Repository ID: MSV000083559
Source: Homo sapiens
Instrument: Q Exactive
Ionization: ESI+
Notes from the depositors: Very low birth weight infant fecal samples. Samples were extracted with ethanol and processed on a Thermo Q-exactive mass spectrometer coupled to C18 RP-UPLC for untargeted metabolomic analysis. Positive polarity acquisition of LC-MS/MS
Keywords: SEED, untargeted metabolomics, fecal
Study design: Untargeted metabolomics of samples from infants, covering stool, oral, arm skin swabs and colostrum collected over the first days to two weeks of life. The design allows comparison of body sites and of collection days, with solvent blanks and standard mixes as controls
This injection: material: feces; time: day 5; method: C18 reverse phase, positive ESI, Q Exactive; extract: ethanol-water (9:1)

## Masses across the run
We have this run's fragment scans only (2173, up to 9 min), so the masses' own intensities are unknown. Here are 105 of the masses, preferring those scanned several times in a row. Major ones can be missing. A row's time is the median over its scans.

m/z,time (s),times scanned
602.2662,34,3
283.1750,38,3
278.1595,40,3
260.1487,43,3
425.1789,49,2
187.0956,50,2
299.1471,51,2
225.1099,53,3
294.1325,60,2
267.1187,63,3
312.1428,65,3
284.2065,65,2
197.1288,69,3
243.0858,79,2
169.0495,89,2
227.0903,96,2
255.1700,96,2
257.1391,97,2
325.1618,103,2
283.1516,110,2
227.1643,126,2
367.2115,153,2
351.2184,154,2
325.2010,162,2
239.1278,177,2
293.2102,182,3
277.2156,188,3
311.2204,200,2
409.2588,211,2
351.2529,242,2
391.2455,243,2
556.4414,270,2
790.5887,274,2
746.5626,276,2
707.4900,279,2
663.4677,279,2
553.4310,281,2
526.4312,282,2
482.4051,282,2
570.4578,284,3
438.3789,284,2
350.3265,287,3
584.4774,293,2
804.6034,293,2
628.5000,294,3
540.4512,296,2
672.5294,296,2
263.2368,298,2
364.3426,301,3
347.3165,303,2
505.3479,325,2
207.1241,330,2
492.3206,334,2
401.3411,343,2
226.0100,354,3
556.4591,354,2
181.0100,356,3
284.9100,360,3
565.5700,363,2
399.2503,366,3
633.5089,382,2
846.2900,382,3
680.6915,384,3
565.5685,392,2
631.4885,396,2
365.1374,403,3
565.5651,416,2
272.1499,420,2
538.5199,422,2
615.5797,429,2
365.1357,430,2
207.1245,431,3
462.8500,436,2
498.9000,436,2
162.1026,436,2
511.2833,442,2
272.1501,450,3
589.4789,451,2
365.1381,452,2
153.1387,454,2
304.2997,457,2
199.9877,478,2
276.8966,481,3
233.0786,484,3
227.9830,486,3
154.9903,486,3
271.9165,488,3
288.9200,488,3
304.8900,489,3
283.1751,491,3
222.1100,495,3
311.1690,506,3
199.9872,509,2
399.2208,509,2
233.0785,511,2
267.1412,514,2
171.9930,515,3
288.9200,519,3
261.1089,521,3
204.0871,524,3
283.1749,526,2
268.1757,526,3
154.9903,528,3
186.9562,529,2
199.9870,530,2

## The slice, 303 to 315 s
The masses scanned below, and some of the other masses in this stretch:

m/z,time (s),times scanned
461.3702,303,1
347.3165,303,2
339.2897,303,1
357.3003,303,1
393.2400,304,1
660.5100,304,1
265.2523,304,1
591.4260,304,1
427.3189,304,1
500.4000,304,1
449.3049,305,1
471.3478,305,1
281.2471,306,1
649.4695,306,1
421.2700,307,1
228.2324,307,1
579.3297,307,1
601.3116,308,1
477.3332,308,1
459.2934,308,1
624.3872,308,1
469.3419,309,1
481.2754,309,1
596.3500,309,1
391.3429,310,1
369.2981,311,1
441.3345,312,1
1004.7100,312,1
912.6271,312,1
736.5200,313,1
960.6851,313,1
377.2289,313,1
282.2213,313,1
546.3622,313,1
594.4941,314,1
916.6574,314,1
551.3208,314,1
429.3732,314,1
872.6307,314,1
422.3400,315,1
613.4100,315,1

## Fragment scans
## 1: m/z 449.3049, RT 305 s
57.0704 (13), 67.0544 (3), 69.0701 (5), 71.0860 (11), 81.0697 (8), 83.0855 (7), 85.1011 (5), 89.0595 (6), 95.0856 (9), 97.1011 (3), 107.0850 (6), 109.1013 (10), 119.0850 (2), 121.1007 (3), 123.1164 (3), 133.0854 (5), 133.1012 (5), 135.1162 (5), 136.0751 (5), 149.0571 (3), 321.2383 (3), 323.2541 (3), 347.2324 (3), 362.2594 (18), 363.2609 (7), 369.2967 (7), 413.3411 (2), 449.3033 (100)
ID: Best ion formula, uncertain: C28H42NaO3+. This scan alone may not settle the call. (p = 0.73).
Assigned peaks: 449.3033: C28H42NaO3+ (precursor) | 347.2324: C23H32NaO+ (C5H10O2 lost) | 323.2541: C18H36NaO3+ (C10H6 lost) | 321.2383: C18H34NaO3+ (C10H8 lost) | 149.0571: C7H10NaO2+ | 135.1162: C10H15+ | 133.1012: C10H13+ | 123.1164: C9H15+ | 121.1007: C9H13+ | 119.0850: C9H11+ | 109.1013: C8H13+ | 107.0850: C8H11+ | 97.1011: C7H13+ | 95.0856: C7H11+ | 85.1011: C6H13+ | 83.0855: C6H11+ | 81.0697: C6H9+ | 71.0860: C5H11+ | 69.0701: C5H9+ | 67.0544: C5H7+ | 57.0704: C4H9+

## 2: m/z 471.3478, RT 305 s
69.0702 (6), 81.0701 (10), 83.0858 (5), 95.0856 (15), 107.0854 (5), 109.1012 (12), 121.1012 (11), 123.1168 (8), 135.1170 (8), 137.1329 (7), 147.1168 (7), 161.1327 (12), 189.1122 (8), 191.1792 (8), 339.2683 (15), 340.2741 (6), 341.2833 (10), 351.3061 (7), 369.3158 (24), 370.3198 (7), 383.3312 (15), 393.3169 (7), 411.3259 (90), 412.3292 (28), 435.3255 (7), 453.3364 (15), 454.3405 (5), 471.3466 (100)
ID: Likely formula C30H46O4 ([M+H]+, ion C30H47O4+). This scan alone may not settle the call. (p = 0.72).
Assigned peaks: 471.3466: C30H47O4+ (precursor) | 453.3364: C30H45O3+ (H2O lost) | 435.3255: C30H43O2+ (2 H2O lost) | 411.3259: C28H43O2+ (C2H4O2 lost) | 393.3169: C28H41O+ (C2H6O3 lost) | 383.3312: C27H43O+ (C3H4O3 lost) | 369.3158: C26H41O+ (C4H6O3 lost) | 351.3061: C26H39+ (C4H8O4 lost) | 341.2833: C24H37O+ (C6H10O3 lost) | 339.2683: C24H35O+ (C6H12O3 lost) | 191.1792: C14H23+ | 189.1122: C9H17O4+ | 161.1327: C12H17+ | 147.1168: C11H15+ | 137.1329: C10H17+ | 135.1170: C10H15+ | 123.1168: C9H15+ | 121.1012: C9H13+ | 109.1012: C8H13+ | 107.0854: C8H11+ | 95.0856: C7H11+ | 83.0858: C6H11+ | 81.0701: C6H9+ | 69.0702: C5H9+

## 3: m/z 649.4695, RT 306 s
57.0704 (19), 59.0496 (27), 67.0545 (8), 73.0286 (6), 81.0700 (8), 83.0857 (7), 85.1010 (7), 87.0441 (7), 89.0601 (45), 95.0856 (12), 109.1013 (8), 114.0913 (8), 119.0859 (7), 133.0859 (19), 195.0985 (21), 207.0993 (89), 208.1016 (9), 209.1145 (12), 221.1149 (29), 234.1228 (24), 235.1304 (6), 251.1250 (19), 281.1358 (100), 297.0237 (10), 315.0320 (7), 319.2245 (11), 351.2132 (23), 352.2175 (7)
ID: Fragments with one fitting formula: 119.0859 C9H11+, 109.1013 C8H13+, 95.0856 C7H11+, 89.0601 C4H9O2+, 87.0441 C4H7O2+, 85.1010 C6H13+, 83.0857 C6H11+, 81.0700 C6H9+, 73.0286 C3H5O2+, 67.0545 C5H7+, 59.0496 C3H7O+, 57.0704 C4H9+. No confident formula. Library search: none.

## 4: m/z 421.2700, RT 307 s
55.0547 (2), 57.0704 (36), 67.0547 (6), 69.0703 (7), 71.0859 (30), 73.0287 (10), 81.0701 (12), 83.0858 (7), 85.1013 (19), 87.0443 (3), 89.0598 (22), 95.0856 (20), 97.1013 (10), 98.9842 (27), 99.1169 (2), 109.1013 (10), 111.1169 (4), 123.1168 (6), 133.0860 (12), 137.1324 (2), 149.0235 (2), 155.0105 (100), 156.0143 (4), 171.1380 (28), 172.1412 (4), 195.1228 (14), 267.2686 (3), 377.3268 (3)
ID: Best ion formula, uncertain: C21H42O6P+. This scan alone may not settle the call. (p = 0.73).
Structure candidates for C21H41O6P [M+H]+, most likely first: CPA(18:0/0:0), CCCCCCCCCCCCCCCCCC(=O)OCC1COP(=O)(O)O1, p=0.26 | something else, p=0.74
Assigned peaks: 171.1380: C10H19O2+ | 155.0105: C3H8O5P+ | 123.1168: C9H15+ | 111.1169: C8H15+ | 109.1013: C8H13+ | 98.9842: H4O4P+ | 97.1013: C7H13+ | 95.0856: C7H11+ | 85.1013: C6H13+ | 83.0858: C6H11+ | 81.0701: C6H9+ | 73.0287: C3H5O2+ | 71.0859: C5H11+ | 69.0703: C5H9+ | 67.0547: C5H7+ | 57.0704: C4H9+

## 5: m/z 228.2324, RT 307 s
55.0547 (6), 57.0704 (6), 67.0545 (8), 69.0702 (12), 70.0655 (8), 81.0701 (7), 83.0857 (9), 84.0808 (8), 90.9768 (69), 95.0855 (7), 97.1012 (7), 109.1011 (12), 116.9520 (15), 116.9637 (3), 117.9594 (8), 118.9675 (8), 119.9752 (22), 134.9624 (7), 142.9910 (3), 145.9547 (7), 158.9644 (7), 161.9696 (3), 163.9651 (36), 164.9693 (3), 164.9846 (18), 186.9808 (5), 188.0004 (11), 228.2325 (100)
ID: Best ion formula, uncertain: C14H30NO+. Some main peaks are unassigned, so the spectrum may be mixed.

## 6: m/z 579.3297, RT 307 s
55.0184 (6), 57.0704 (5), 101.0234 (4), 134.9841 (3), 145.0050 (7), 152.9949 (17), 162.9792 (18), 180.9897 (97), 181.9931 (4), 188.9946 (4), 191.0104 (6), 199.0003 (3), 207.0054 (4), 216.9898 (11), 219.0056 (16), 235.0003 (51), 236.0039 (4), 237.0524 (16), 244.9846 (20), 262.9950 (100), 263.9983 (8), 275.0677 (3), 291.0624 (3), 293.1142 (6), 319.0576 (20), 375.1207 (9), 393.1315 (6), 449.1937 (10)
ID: Best ion formula, uncertain: C28H52O10P+. (p = 0.67).
Assigned peaks: 449.1937: C20H34O9P+ (C8H18O lost) | 393.1315: C16H26O9P+ (C12H26O lost) | 293.1142: C12H22O6P+ | 262.9950: C8H8O8P+ | 244.9846: C8H6O7P+ | 237.0524: C8H14O6P+ | 235.0003: C7H8O7P+ | 219.0056: C7H8O6P+ | 216.9898: C7H6O6P+ | 207.0054: C6H8O6P+ | 191.0104: C6H8O5P+ | 188.9946: C6H6O5P+ | 180.9897: C4H6O6P+ | 162.9792: C4H4O5P+ | 152.9949: C3H6O5P+ | 145.0050: C5H6O3P+ | 101.0234: C4H5O3+ | 57.0704: C4H9+ | 55.0184: C3H3O+

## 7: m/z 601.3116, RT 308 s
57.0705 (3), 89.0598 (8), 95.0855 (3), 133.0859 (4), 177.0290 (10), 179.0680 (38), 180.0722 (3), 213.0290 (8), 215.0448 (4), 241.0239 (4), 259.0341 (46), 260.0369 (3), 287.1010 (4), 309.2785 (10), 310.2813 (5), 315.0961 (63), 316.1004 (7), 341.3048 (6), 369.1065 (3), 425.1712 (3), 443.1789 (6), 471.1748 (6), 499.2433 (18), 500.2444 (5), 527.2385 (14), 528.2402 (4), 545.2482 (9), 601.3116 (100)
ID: Likely formula C28H51O10P ([M+Na]+, ion C28H51NaO10P+). (p = 0.82).
Assigned peaks: 601.3116: C28H51NaO10P+ (precursor) | 545.2482: C24H43NaO10P+ (C4H8 lost) | 527.2385: C24H41NaO9P+ (C4H10O lost) | 471.1748: C20H33NaO9P+ (C8H18O lost) | 443.1789: C19H33NaO8P+ (C9H18O2 lost) | 425.1712: C19H31NaO7P+ (C9H20O3 lost) | 369.1065: C15H23NaO7P+ | 341.3048: C21H41O3+ | 315.0961: C12H21NaO6P+ | 287.1010: C11H21NaO5P+ | 259.0341: C8H13NaO6P+ | 241.0239: C8H11NaO5P+ | 215.0448: C7H13NaO4P+ | 213.0290: C7H11NaO4P+ | 179.0680: C8H12NaO3+ | 177.0290: C4H11NaO4P+ | 133.0859: C6H13O3+ | 95.0855: C7H11+ | 89.0598: C4H9O2+ | 57.0705: C4H9+

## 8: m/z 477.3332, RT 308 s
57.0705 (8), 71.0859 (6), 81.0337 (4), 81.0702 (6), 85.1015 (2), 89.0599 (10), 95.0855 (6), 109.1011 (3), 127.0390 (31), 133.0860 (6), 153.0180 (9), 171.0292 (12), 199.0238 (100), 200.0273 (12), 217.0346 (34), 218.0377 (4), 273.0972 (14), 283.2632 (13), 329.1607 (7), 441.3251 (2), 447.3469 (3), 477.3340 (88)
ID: Fragments with one fitting formula: 95.0855 C7H11+, 89.0599 C4H9O2+, 81.0702 C6H9+, 71.0859 C5H11+, 57.0705 C4H9+. No confident formula. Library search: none.

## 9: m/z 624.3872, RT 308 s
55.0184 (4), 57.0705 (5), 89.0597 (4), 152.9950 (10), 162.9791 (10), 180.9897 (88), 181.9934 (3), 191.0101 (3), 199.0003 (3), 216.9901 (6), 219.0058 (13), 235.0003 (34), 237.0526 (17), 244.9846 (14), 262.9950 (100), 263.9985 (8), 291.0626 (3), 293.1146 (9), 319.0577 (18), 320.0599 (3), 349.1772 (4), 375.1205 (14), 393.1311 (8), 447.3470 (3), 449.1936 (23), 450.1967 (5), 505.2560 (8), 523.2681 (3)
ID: Best ion formula, uncertain: C30H59NO10P+. (p = 0.67).
Assigned peaks: 319.0577: C12H16O8P+ | 293.1146: C12H22O6P+ | 262.9950: C8H8O8P+ | 244.9846: C8H6O7P+ | 237.0526: C8H14O6P+ | 235.0003: C7H8O7P+ | 219.0058: C7H8O6P+ | 216.9901: C7H6O6P+ | 180.9897: C4H6O6P+ | 162.9791: C4H4O5P+ | 152.9950: C3H6O5P+ | 57.0705: C4H9+

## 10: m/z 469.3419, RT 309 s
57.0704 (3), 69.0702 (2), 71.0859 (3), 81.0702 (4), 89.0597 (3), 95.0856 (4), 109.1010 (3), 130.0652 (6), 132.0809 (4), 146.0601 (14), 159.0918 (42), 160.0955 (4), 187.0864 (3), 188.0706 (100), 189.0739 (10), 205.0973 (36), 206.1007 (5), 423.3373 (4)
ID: Likely formula C29H44N2O3 ([M+H]+, ion C29H45N2O3+). (p = 0.98). Likely class: Carboxylic acids and derivatives.
Assigned peaks: 423.3373: C28H43N2O+ (CH2O2 lost) | 205.0973: C11H13N2O2+ | 188.0706: C11H10NO2+ | 159.0918: C10H11N2+ | 146.0601: C9H8NO+ | 130.0652: C9H8N+

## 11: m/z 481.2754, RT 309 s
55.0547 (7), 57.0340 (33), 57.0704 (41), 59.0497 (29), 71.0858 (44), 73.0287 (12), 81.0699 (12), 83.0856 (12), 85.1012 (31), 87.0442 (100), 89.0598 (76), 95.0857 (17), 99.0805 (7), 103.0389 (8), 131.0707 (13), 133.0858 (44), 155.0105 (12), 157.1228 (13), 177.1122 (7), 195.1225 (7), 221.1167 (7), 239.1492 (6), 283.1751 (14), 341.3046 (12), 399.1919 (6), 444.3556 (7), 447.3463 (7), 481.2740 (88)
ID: Likely formula C24H42O8 ([M+Na]+, ion C24H42NaO8+). (p = 0.89). Likely class: Carboxylic acids and derivatives. Another ion of the same compound would help confirm this.
Assigned peaks: 481.2740: C24H42NaO8+ (precursor) | 341.3046: C21H41O3+ (C3HNaO5 lost) | 283.1751: C12H27O7+ (C12H15NaO lost) | 239.1492: C10H23O6+ | 221.1167: C13H17O3+ | 195.1225: C8H19O5+ | 177.1122: C8H17O4+ | 157.1228: C9H17O2+ | 133.0858: C6H13O3+ | 131.0707: C6H11O3+ | 103.0389: C4H7O3+ | 99.0805: C6H11O+ | 95.0857: C7H11+ | 89.0598: C4H9O2+ | 87.0442: C4H7O2+ | 85.1012: C6H13+ | 83.0856: C6H11+ | 81.0699: C6H9+ | 73.0287: C3H5O2+ | 71.0858: C5H11+ | 59.0497: C3H7O+ | 57.0704: C4H9+ | 57.0340: C3H5O+ | 55.0547: C4H7+

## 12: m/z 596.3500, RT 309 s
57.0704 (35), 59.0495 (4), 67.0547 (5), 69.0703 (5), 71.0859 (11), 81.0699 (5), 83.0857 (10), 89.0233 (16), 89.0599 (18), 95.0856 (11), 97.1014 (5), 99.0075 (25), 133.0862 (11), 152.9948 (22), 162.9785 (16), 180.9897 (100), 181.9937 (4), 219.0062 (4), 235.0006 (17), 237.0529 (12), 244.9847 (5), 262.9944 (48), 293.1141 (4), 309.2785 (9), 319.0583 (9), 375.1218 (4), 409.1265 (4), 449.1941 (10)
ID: Fragments with one fitting formula: 99.0075 C4H3O3+, 97.1014 C7H13+, 95.0856 C7H11+, 89.0599 C4H9O2+, 89.0233 C3H5O3+, 83.0857 C6H11+, 81.0699 C6H9+, 71.0859 C5H11+, 57.0704 C4H9+. No confident formula. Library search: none.

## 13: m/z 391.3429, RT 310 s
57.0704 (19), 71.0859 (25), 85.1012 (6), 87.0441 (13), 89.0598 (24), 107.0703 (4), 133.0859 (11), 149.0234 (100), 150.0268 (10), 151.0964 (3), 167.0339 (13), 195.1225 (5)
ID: Best ion formula, uncertain: C22H47O5+.

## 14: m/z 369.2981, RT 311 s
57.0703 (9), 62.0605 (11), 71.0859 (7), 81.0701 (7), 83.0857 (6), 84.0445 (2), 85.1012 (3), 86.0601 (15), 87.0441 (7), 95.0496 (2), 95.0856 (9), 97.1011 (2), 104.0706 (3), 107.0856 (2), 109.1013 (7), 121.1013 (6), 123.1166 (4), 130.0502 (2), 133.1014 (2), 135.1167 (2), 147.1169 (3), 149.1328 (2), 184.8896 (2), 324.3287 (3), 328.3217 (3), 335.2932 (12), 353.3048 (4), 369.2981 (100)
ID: Best ion formula, uncertain: C22H41O4+. This scan alone may not settle the call. (p = 0.76).
Assigned peaks: 369.2981: C22H41O4+ (precursor) | 149.1328: C11H17+ | 147.1169: C11H15+ | 135.1167: C10H15+ | 133.1014: C10H13+ | 123.1166: C9H15+ | 121.1013: C9H13+ | 109.1013: C8H13+ | 107.0856: C8H11+ | 97.1011: C7H13+ | 95.0856: C7H11+ | 95.0496: C6H7O+ | 87.0441: C4H7O2+ | 85.1012: C6H13+ | 83.0857: C6H11+ | 81.0701: C6H9+ | 71.0859: C5H11+ | 57.0703: C4H9+

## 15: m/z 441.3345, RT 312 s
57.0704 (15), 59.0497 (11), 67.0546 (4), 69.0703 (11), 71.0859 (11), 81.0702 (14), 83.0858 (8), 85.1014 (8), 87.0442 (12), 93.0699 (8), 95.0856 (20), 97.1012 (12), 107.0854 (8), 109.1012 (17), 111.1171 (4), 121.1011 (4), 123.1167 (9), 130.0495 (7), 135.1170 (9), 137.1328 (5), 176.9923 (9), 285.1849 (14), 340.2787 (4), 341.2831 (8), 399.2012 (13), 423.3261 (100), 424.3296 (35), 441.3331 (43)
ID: Likely formula C29H44O3 ([M+H]+, ion C29H45O3+). (p = 0.85).
Assigned peaks: 441.3331: C29H45O3+ (precursor) | 423.3261: C29H43O2+ (H2O lost) | 341.2831: C24H37O+ (C5H8O2 lost) | 285.1849: C19H25O2+ (C10H20O lost) | 137.1328: C10H17+ | 135.1170: C10H15+ | 123.1167: C9H15+ | 109.1012: C8H13+ | 107.0854: C8H11+ | 97.1012: C7H13+ | 95.0856: C7H11+ | 93.0699: C7H9+ | 87.0442: C4H7O2+ | 85.1014: C6H13+ | 83.0858: C6H11+ | 81.0702: C6H9+ | 71.0859: C5H11+ | 69.0703: C5H9+ | 67.0546: C5H7+ | 59.0497: C3H7O+ | 57.0704: C4H9+

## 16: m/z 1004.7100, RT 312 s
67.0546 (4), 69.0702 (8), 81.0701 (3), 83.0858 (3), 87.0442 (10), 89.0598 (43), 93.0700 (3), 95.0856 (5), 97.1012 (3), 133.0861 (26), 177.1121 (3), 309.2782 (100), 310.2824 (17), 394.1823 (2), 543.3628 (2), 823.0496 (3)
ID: Fragments with one fitting formula: 89.0598 C4H9O2+, 87.0442 C4H7O2+, 69.0702 C5H9+. No confident formula. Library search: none.

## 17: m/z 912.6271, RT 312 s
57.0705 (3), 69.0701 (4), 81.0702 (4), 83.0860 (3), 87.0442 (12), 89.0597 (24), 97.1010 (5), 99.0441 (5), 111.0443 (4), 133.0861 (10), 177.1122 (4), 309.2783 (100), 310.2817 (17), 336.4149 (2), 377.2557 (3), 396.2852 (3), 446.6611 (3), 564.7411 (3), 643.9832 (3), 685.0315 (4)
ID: Likely formula C46H86O16 ([M+NH4]+, ion C46H90NO16+). (p = 0.79).
Assigned peaks: 309.2783: C20H37O2+ | 133.0861: C6H13O3+ | 99.0441: C5H7O2+ | 97.1010: C7H13+ | 89.0597: C4H9O2+ | 87.0442: C4H7O2+ | 81.0702: C6H9+

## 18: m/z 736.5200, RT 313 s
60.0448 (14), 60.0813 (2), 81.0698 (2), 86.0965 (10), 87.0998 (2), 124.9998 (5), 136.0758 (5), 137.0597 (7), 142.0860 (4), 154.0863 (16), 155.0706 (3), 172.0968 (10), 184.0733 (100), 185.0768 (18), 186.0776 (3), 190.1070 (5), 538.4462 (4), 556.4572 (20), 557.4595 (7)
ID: Neutral losses: C6H12O6 to 556.4572. Fragments with one fitting formula: 86.0965 C5H12N+, 60.0448 C2H6NO+. No confident formula. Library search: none.

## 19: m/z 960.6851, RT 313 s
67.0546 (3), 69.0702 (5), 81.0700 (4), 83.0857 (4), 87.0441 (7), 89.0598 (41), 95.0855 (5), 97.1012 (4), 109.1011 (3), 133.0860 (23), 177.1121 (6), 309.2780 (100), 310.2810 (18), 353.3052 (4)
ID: Fragments with one fitting formula: 95.0855 C7H11+, 89.0598 C4H9O2+, 87.0441 C4H7O2+. No confident formula. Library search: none.

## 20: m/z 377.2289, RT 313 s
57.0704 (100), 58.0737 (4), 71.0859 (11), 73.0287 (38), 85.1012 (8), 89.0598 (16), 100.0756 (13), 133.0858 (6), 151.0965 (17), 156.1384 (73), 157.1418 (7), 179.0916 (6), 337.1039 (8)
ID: Best ion formula, uncertain: C29H29+. May be an in-source fragment. Some main peaks are unassigned, so the spectrum may be mixed.

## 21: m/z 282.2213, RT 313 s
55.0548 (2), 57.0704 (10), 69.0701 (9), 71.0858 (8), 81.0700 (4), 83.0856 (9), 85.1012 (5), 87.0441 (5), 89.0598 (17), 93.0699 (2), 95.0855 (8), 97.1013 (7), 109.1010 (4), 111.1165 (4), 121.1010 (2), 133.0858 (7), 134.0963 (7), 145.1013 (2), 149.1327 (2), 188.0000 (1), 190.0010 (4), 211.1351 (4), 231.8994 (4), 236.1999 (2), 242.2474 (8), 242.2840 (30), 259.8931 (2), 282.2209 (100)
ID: Fragments with one fitting formula: 149.1327 C11H17+, 145.1013 C11H13+, 134.0963 C9H12N+, 121.1010 C9H13+, 111.1165 C8H15+, 109.1010 C8H13+, 97.1013 C7H13+, 95.0855 C7H11+, 93.0699 C7H9+, 85.1012 C6H13+, 83.0856 C6H11+, 81.0700 C6H9+, 71.0858 C5H11+, 69.0701 C5H9+, 57.0704 C4H9+, 55.0548 C4H7+. No confident formula. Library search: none.

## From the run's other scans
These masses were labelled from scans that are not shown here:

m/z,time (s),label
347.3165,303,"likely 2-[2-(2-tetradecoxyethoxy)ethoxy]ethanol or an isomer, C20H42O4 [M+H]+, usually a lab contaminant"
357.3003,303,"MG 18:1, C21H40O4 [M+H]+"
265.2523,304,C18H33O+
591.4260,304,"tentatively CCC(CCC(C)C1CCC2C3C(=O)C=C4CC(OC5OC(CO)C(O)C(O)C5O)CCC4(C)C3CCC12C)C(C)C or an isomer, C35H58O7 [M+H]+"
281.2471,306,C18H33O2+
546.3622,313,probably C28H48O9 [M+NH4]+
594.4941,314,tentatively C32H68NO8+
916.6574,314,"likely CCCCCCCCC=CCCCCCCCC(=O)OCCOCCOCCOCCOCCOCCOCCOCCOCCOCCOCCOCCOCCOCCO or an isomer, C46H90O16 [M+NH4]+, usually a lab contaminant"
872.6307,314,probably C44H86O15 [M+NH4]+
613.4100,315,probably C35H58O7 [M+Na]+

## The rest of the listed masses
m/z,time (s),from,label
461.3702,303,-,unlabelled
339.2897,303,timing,probably [M+H-H2O]+ of the molecule that gives 357.3003 (MG 18:1)
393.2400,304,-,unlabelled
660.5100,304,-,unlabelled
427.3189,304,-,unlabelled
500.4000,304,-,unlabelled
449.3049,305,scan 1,tentatively C28H42NaO3+
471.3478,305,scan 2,probably C30H46O4 [M+H]+
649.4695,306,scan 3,unlabelled
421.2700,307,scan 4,tentatively C21H42O6P+
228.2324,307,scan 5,tentatively C14H30NO+ (the spectrum may be mixed)
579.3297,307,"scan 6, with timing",probably [M+H]+ of the molecule that gives 601.3116 (C28H51O10P)
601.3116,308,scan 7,probably C28H51O10P [M+Na]+
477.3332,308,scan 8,unlabelled
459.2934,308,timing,probably [M+H]+ of the molecule that gives 481.2754 (C24H42O8)
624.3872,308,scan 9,tentatively C30H59NO10P+
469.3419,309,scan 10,probably C29H44N2O3 [M+H]+
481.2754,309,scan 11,probably C24H42O8 [M+Na]+
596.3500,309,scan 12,unlabelled
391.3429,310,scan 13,tentatively C22H47O5+
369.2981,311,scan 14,tentatively C22H41O4+
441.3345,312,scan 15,probably C29H44O3 [M+H]+
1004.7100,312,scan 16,unlabelled
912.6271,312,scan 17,probably C46H86O16 [M+NH4]+
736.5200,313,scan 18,unlabelled
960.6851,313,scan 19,unlabelled
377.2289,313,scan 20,tentatively C29H29+ (the spectrum may be mixed)
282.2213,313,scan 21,unlabelled
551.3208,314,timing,probably [M+Na]+ of the molecule that gives 546.3622 (C28H48O9)
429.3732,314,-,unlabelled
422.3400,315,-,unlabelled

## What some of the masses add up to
- At 303 s, 2 masses probably come from one molecule, MG 18:1 (C21H40O4): 357.3003 [M+H]+ and 339.2897 [M+H-H2O]+.
- At 308 s, 2 masses probably come from one molecule, C28H51O10P: 601.3116 [M+Na]+ and 579.3297 [M+H]+.
- At 309 s, 2 masses probably come from one molecule, C24H42O8: 481.2754 [M+Na]+ and 459.2934 [M+H]+.
- At 313 s, 2 masses probably come from one molecule, C28H48O9: 546.3622 [M+NH4]+ and 551.3208 [M+Na]+.